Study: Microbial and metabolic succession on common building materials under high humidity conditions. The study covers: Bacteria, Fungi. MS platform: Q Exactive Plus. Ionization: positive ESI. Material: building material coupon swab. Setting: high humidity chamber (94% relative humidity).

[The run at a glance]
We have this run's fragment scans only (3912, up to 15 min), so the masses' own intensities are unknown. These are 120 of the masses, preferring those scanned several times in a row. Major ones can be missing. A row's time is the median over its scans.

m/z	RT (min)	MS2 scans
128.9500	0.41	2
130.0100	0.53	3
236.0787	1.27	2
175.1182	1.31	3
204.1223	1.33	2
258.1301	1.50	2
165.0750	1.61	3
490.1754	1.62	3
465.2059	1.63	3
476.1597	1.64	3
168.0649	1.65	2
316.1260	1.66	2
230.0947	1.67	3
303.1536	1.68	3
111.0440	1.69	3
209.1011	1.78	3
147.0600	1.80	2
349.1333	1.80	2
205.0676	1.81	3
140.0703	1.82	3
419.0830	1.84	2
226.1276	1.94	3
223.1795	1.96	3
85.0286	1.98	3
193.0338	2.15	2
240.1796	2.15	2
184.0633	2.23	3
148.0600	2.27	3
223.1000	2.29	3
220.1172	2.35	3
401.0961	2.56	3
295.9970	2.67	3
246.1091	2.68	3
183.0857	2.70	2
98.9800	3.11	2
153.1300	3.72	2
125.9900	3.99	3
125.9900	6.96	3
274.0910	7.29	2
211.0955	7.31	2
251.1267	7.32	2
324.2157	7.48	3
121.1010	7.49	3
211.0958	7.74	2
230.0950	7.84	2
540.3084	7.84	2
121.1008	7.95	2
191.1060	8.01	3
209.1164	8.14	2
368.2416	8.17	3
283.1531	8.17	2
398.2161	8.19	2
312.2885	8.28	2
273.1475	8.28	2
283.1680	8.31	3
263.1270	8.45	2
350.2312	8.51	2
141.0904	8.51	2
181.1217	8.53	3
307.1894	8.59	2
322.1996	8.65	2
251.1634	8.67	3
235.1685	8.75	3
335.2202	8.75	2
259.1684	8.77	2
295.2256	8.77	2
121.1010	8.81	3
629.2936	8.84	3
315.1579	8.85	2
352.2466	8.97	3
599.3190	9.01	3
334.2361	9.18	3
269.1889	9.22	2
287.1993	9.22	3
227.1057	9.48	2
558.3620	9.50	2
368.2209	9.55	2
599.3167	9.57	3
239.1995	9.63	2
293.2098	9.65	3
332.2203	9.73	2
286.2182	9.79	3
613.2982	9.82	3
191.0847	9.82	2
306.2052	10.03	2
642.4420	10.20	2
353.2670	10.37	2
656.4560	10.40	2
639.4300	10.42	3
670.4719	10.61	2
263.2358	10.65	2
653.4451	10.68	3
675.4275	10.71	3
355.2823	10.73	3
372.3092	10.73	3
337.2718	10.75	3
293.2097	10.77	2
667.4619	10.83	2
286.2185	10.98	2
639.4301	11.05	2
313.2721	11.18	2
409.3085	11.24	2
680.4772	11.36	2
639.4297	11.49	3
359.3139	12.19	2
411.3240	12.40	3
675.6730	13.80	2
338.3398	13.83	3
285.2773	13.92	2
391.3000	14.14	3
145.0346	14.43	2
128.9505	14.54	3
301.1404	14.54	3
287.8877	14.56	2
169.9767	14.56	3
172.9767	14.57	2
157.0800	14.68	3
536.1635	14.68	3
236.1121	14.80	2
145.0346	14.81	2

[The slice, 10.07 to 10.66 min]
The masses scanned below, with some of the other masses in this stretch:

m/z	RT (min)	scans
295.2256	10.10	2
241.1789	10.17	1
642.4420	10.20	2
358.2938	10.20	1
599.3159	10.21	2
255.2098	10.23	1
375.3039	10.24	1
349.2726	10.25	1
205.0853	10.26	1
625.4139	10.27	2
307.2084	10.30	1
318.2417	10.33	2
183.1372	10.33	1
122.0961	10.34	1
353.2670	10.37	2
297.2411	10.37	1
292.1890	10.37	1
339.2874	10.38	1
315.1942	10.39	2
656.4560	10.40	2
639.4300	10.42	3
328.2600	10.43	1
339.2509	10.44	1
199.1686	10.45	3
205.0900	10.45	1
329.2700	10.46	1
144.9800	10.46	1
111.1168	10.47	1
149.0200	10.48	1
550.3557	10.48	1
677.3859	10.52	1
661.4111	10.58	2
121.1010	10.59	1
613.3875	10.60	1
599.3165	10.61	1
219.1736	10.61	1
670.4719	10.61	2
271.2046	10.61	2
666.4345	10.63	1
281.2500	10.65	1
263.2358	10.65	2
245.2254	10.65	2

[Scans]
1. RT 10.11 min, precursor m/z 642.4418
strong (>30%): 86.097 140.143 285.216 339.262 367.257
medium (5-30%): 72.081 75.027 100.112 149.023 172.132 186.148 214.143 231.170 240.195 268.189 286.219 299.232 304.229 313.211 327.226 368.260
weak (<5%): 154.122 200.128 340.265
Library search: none. No confident formula. Low-mass fragments fit 140.143 C9H18N+, 100.112 C6H14N+, 86.097 C5H12N+, 72.081 C4H10N+. Possible markers: 86.097 (leucine or isoleucine immonium).

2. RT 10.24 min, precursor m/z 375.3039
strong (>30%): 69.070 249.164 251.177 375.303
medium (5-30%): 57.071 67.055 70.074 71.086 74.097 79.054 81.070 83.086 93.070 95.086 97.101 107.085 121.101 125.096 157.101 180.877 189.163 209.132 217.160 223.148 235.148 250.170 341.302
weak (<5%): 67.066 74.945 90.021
Ion formula probably C28H39+. Estimated probability 0.71.
Peak formulas, by exact mass: 375.303 C28H39+ precursor; 250.170 C19H22+•; 249.164 C19H21+ (C9H18 lost); 235.148 C18H19+ (C10H20 lost); 223.148 C17H19+ (C11H20 lost); 209.132 C16H17+ (C12H22 lost); 189.163 C14H21+ (C14H18 lost); 157.101 C12H13+; 121.101 C9H13+; 107.085 C8H11+; 97.101 C7H13+; 95.086 C7H11+; 93.070 C7H9+; 83.086 C6H11+; 81.070 C6H9+; 79.054 C6H7+; 71.086 C5H11+; 69.070 C5H9+; 67.055 C5H7+; 57.071 C4H9+

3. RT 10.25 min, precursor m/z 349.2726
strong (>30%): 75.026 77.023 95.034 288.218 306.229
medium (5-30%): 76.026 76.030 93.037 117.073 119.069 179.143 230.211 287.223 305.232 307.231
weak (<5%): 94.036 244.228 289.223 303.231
Ion formula probably C22H37O3+. This spectrum alone may not be enough to confirm it. Some main peaks are unassigned, so the spectrum may be mixed.

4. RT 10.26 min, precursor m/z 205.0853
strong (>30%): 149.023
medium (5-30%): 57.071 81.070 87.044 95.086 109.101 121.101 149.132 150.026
The ion is C12H13O3+. Estimated probability 1.00. Class: Benzene and substituted derivatives.
Peak formulas, by exact mass: 149.023 C8H5O3+ (C4H8 lost); 121.101 C9H13+ (C3O3 lost); 87.044 C4H7O2+ (C8H6O lost); 81.070 C6H9+ (C6H4O3 lost); 57.071 C4H9+ (C8H4O3 lost)

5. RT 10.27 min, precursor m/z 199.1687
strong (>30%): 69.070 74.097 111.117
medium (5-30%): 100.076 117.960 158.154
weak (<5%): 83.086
C12H23O2+; most likely C12H22O2 as [M+H]+. No structure assigned. Estimated probability 0.97.
Peak formulas, by exact mass: 111.117 C8H15+ (C4H8O2 lost); 83.086 C6H11+ (C6H12O2 lost); 69.070 C5H9+ (C7H14O2 lost)

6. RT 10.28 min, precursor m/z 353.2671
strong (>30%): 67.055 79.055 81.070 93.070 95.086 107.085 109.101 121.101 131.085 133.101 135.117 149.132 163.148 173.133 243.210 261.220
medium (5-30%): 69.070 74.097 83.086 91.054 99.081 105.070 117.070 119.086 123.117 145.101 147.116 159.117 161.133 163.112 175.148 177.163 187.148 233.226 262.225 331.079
[M+H]+ of MG 18:3, C21H36O4. Estimated probability 0.93.
Peak formulas, by exact mass: 261.220 C18H29O+ (C3H8O3 lost); 243.210 C18H27+; 233.226 C17H29+ (C4H8O4 lost); 187.148 C14H19+; 177.163 C13H21+ (C8H16O4 lost); 175.148 C13H19+ (C8H18O4 lost); 173.133 C13H17+; 163.148 C12H19+ (C9H18O4 lost); 163.112 C11H15O+ (C10H22O3 lost); 161.133 C12H17+ (C9H20O4 lost); 159.117 C12H15+; 149.132 C11H17+; 147.116 C11H15+; 145.101 C11H13+; 135.117 C10H15+; 133.101 C10H13+; 131.085 C10H11+; 123.117 C9H15+; 121.101 C9H13+; 119.086 C9H11+; 117.070 C9H9+; 109.101 C8H13+; 107.085 C8H11+; 105.070 C8H9+; 99.081 C6H11O+; 95.086 C7H11+; 93.070 C7H9+; 91.054 C7H7+; 83.086 C6H11+; 81.070 C6H9+; 79.055 C6H7+; 69.070 C5H9+; 67.055 C5H7+

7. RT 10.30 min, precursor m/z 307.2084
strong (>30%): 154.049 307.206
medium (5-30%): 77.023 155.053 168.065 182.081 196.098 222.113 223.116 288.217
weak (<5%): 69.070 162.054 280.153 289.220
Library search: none. No confident formula. Low-mass fragments fit 77.023 C2H5O3+.

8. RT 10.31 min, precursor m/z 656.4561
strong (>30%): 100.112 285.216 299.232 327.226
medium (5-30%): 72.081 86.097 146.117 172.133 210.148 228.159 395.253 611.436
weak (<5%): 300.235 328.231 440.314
C33H62N5O8+; most likely C33H58N4O8 as [M+NH4]+. No structure assigned. Estimated probability 0.98. Class: Peptidomimetics.
Possible structures for C33H58N4O8 [M+NH4]+ (probability): CC(C)CC1NC(=O)C(C(C)C)NC(=O)CC(C)COC(=O)C(CC(C)C)N(C)C(=O)C(C(C)C)NC(=O)C(C(C)C)OC1=O 16%; Sporidesmolide-I, CC(C)CC1N=C(O)C(C(C)C)N=C(O)C(C(C)C)OC(=O)C(CC(C)C)N(C)C(=O)C(C(C)C)N=C(O)C(C(C)C)OC1=O 7%; something else 77%
Peak formulas, by exact mass: 611.436 C32H59N4O7+ (CH3NO lost); 395.253 C21H35N2O5+; 327.226 C15H29N5O3+•; 299.232 C16H31N2O3+; 285.216 C15H29N2O3+; 228.159 C12H22NO3+; 210.148 C12H20NO2+; 172.133 C9H18NO2+; 146.117 C7H16NO2+; 100.112 C6H14N+; 86.097 C5H12N+; 72.081 C4H10N+

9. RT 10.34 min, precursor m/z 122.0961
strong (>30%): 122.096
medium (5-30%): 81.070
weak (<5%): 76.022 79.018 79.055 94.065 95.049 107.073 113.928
The ion is C8H12N+. Estimated probability 0.99.
Peak formulas, by exact mass: 122.096 C8H12N+ precursor; 107.073 C7H9N+•; 94.065 C6H8N+ (C2H4 lost); 81.070 C6H9+ (C2H3N lost); 79.055 C6H7+ (C2H5N lost)

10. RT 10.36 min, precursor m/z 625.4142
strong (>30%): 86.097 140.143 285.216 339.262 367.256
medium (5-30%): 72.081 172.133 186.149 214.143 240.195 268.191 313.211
C32H57N4O8+; most likely C32H56N4O8 as [M+H]+. No structure assigned. Estimated probability 0.91. Class: Peptidomimetics.
Possible structures for C32H56N4O8 [M+H]+ (probability): Sporidesmolide-III, CC(C)CC1NC(=O)C(C(C)C)NC(=O)C(C(C)C)OC(=O)C(CC(C)C)NC(=O)C(C(C)C)NC(=O)C(C(C)C)OC1=O 43%; something else 57%
Peak formulas, by exact mass: 367.256 C15H35N4O6+; 313.211 C16H29N2O4+; 285.216 C15H29N2O3+; 268.191 C15H26NO3+; 240.195 C14H26NO2+; 214.143 C11H20NO3+; 186.149 C10H20NO2+; 172.133 C9H18NO2+; 140.143 C9H18N+; 86.097 C5H12N+; 72.081 C4H10N+

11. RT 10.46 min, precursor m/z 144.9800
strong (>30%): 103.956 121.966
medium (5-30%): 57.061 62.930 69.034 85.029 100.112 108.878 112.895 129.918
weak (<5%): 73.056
Reads as inorganic or metal-containing ion. Estimated probability 0.80.

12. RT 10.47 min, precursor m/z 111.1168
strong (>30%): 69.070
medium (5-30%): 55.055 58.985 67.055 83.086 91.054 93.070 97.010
The ion is C8H15+. Estimated probability 1.00.
Peak formulas, by exact mass: 83.086 C6H11+ (C2H4 lost); 69.070 C5H9+ (C3H6 lost); 67.055 C5H7+ (C3H8 lost); 55.055 C4H7+ (C4H8 lost)

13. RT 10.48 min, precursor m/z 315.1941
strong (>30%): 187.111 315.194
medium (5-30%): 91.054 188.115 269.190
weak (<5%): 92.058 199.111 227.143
C20H26O3, [M+H]+: 1,4a-dimethyl-9-oxo-7-propan-2-yl-3,4,10,10a-tetrahydro-2H-phenanthrene-1-carboxylic acid or an isomer (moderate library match). c12ccc(C(C)C)cc1C(=O)CC1C(C)(C(=O)O)CCCC21C. Belongs to Lipids and lipid-like molecules / Prenol lipids.
Peak formulas, by exact mass: 315.194 C20H27O3+ precursor; 269.190 C19H25O+ (CH2O2 lost); 227.143 C16H19O+ (C4H8O2 lost); 199.111 C14H15O+ (C6H12O2 lost); 187.111 C13H15O+ (C7H12O2 lost)

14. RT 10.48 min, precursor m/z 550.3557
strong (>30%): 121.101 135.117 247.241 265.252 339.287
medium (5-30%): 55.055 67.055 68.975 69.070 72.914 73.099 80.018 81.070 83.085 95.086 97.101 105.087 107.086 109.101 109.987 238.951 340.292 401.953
C27H52NO10+; most likely C27H48O10 as [M+NH4]+. No structure assigned. Estimated probability 0.95.
Possible structures for C27H48O10 [M+NH4]+ (probability): CCCCCCCCC=CCCCCCCCC(=O)OCC(O)COC1OC(C(=O)O)C(O)C(O)C1O (in silico) 6%; CCCCCCCCC=CCCCCCCCC(=O)OCC(CO)OC1OC(C(=O)O)C(O)C(O)C1O (in silico) 6%; something else 88%
Peak formulas, by exact mass: 265.252 C18H33O+; 247.241 C18H31+; 135.117 C10H15+; 121.101 C9H13+; 109.101 C8H13+; 107.086 C8H11+; 97.101 C7H13+; 95.086 C7H11+; 83.085 C6H11+; 81.070 C6H9+; 69.070 C5H9+; 67.055 C5H7+; 55.055 C4H7+

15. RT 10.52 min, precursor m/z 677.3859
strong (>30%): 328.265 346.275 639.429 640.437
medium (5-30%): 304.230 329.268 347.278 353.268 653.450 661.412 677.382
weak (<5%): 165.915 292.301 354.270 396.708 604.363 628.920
The ion is C33H58KN4O8+. This ion alone may not settle the call.

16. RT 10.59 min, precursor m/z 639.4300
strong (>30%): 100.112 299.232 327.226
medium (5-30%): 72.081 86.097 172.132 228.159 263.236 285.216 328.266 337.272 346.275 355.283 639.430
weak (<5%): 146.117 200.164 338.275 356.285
This mass peaks at the same time as that of scan 8, and the two masses fit one molecule, C33H58N4O8, as [M+NH4]+ there and [M+H]+ here. So this ion is probably C33H59N4O8+.
Peak formulas, by exact mass: 639.430 C33H59N4O8+ precursor; 355.283 C21H39O4+; 346.275 C22H36NO2+; 337.272 C19H35N3O2+•; 327.226 C17H31N2O4+; 299.232 C16H31N2O3+; 285.216 C15H29N2O3+; 263.236 C18H31O+; 228.159 C12H22NO3+; 200.164 C11H22NO2+; 172.132 C9H18NO2+; 146.117 C7H16NO2+; 100.112 C6H14N+; 86.097 C5H12N+; 72.081 C4H10N+

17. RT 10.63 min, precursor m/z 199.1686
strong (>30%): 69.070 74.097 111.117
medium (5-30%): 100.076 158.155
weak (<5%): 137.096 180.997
C12H23O2+; most likely C12H22O2 as [M+H]+. No structure assigned. Estimated probability 0.95.
Peak formulas, by exact mass: 137.096 C9H13O+; 111.117 C8H15+ (C4H8O2 lost); 69.070 C5H9+ (C7H14O2 lost)

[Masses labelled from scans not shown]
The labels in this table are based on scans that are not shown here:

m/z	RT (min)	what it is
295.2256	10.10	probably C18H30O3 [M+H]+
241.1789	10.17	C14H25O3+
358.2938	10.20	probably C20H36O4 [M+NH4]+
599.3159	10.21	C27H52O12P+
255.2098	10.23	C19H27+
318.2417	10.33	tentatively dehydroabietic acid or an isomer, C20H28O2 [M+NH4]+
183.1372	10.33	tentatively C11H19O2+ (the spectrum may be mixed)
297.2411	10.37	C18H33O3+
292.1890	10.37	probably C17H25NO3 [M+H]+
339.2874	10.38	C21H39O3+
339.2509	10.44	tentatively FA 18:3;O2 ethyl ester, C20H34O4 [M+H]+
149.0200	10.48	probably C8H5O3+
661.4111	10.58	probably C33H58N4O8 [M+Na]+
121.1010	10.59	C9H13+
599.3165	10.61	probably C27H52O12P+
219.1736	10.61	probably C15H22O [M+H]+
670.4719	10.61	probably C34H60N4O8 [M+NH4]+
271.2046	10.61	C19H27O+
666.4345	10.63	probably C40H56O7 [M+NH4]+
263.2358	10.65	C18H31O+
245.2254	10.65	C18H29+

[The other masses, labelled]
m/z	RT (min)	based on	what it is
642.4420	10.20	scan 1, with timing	probably [M+NH4]+ of the molecule that gives 625.4139 (C32H56N4O8)
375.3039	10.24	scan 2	tentatively C28H39+
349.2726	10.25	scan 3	tentatively C22H37O3+ (the spectrum may be mixed)
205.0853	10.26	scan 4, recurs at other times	C12H13O3+ (perhaps background, or a peak's tail)
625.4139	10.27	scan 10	probably C32H56N4O8 [M+H]+
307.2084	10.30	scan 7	unknown
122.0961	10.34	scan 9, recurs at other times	C8H12N+ (perhaps background, or a peak's tail)
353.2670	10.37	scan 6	MG 18:3, C21H36O4 [M+H]+
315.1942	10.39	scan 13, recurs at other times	tentatively 1,4a-dimethyl-9-oxo-7-propan-2-yl-3,4,10,10a-tetrahydro-2H-phenanthrene-1-carboxylic acid or an isomer, C20H26O3 [M+H]+ (perhaps background, or a peak's tail)
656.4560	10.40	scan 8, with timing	probably [M+NH4]+ of the molecule that gives 639.4300 (C33H58N4O8)
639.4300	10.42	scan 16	probably C33H58N4O8 [M+H]+
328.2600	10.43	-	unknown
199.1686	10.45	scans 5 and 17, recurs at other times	probably C12H22O2 [M+H]+ (perhaps background, or a peak's tail)
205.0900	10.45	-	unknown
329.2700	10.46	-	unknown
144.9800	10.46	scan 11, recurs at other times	probably an inorganic or metal-containing ion (perhaps background, or a peak's tail)
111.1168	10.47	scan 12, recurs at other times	C8H15+ (perhaps background, or a peak's tail)
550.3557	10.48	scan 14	probably C27H48O10 [M+NH4]+
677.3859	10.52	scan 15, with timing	probably [M+K]+ of the molecule that gives 661.4111 (C33H58N4O8)
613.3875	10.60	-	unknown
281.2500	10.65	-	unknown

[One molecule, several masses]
- At 10.27 min, 2 masses probably come from one molecule, C32H56N4O8: 625.4139 [M+H]+ and 642.4420 [M+NH4]+.
- At 10.42 min, 2 masses probably come from one molecule, C33H58N4O8: 639.4300 [M+H]+ and 656.4560 [M+NH4]+.
- At 10.58 min, 2 masses probably come from one molecule, C33H58N4O8: 661.4111 [M+Na]+ and 677.3859 [M+K]+.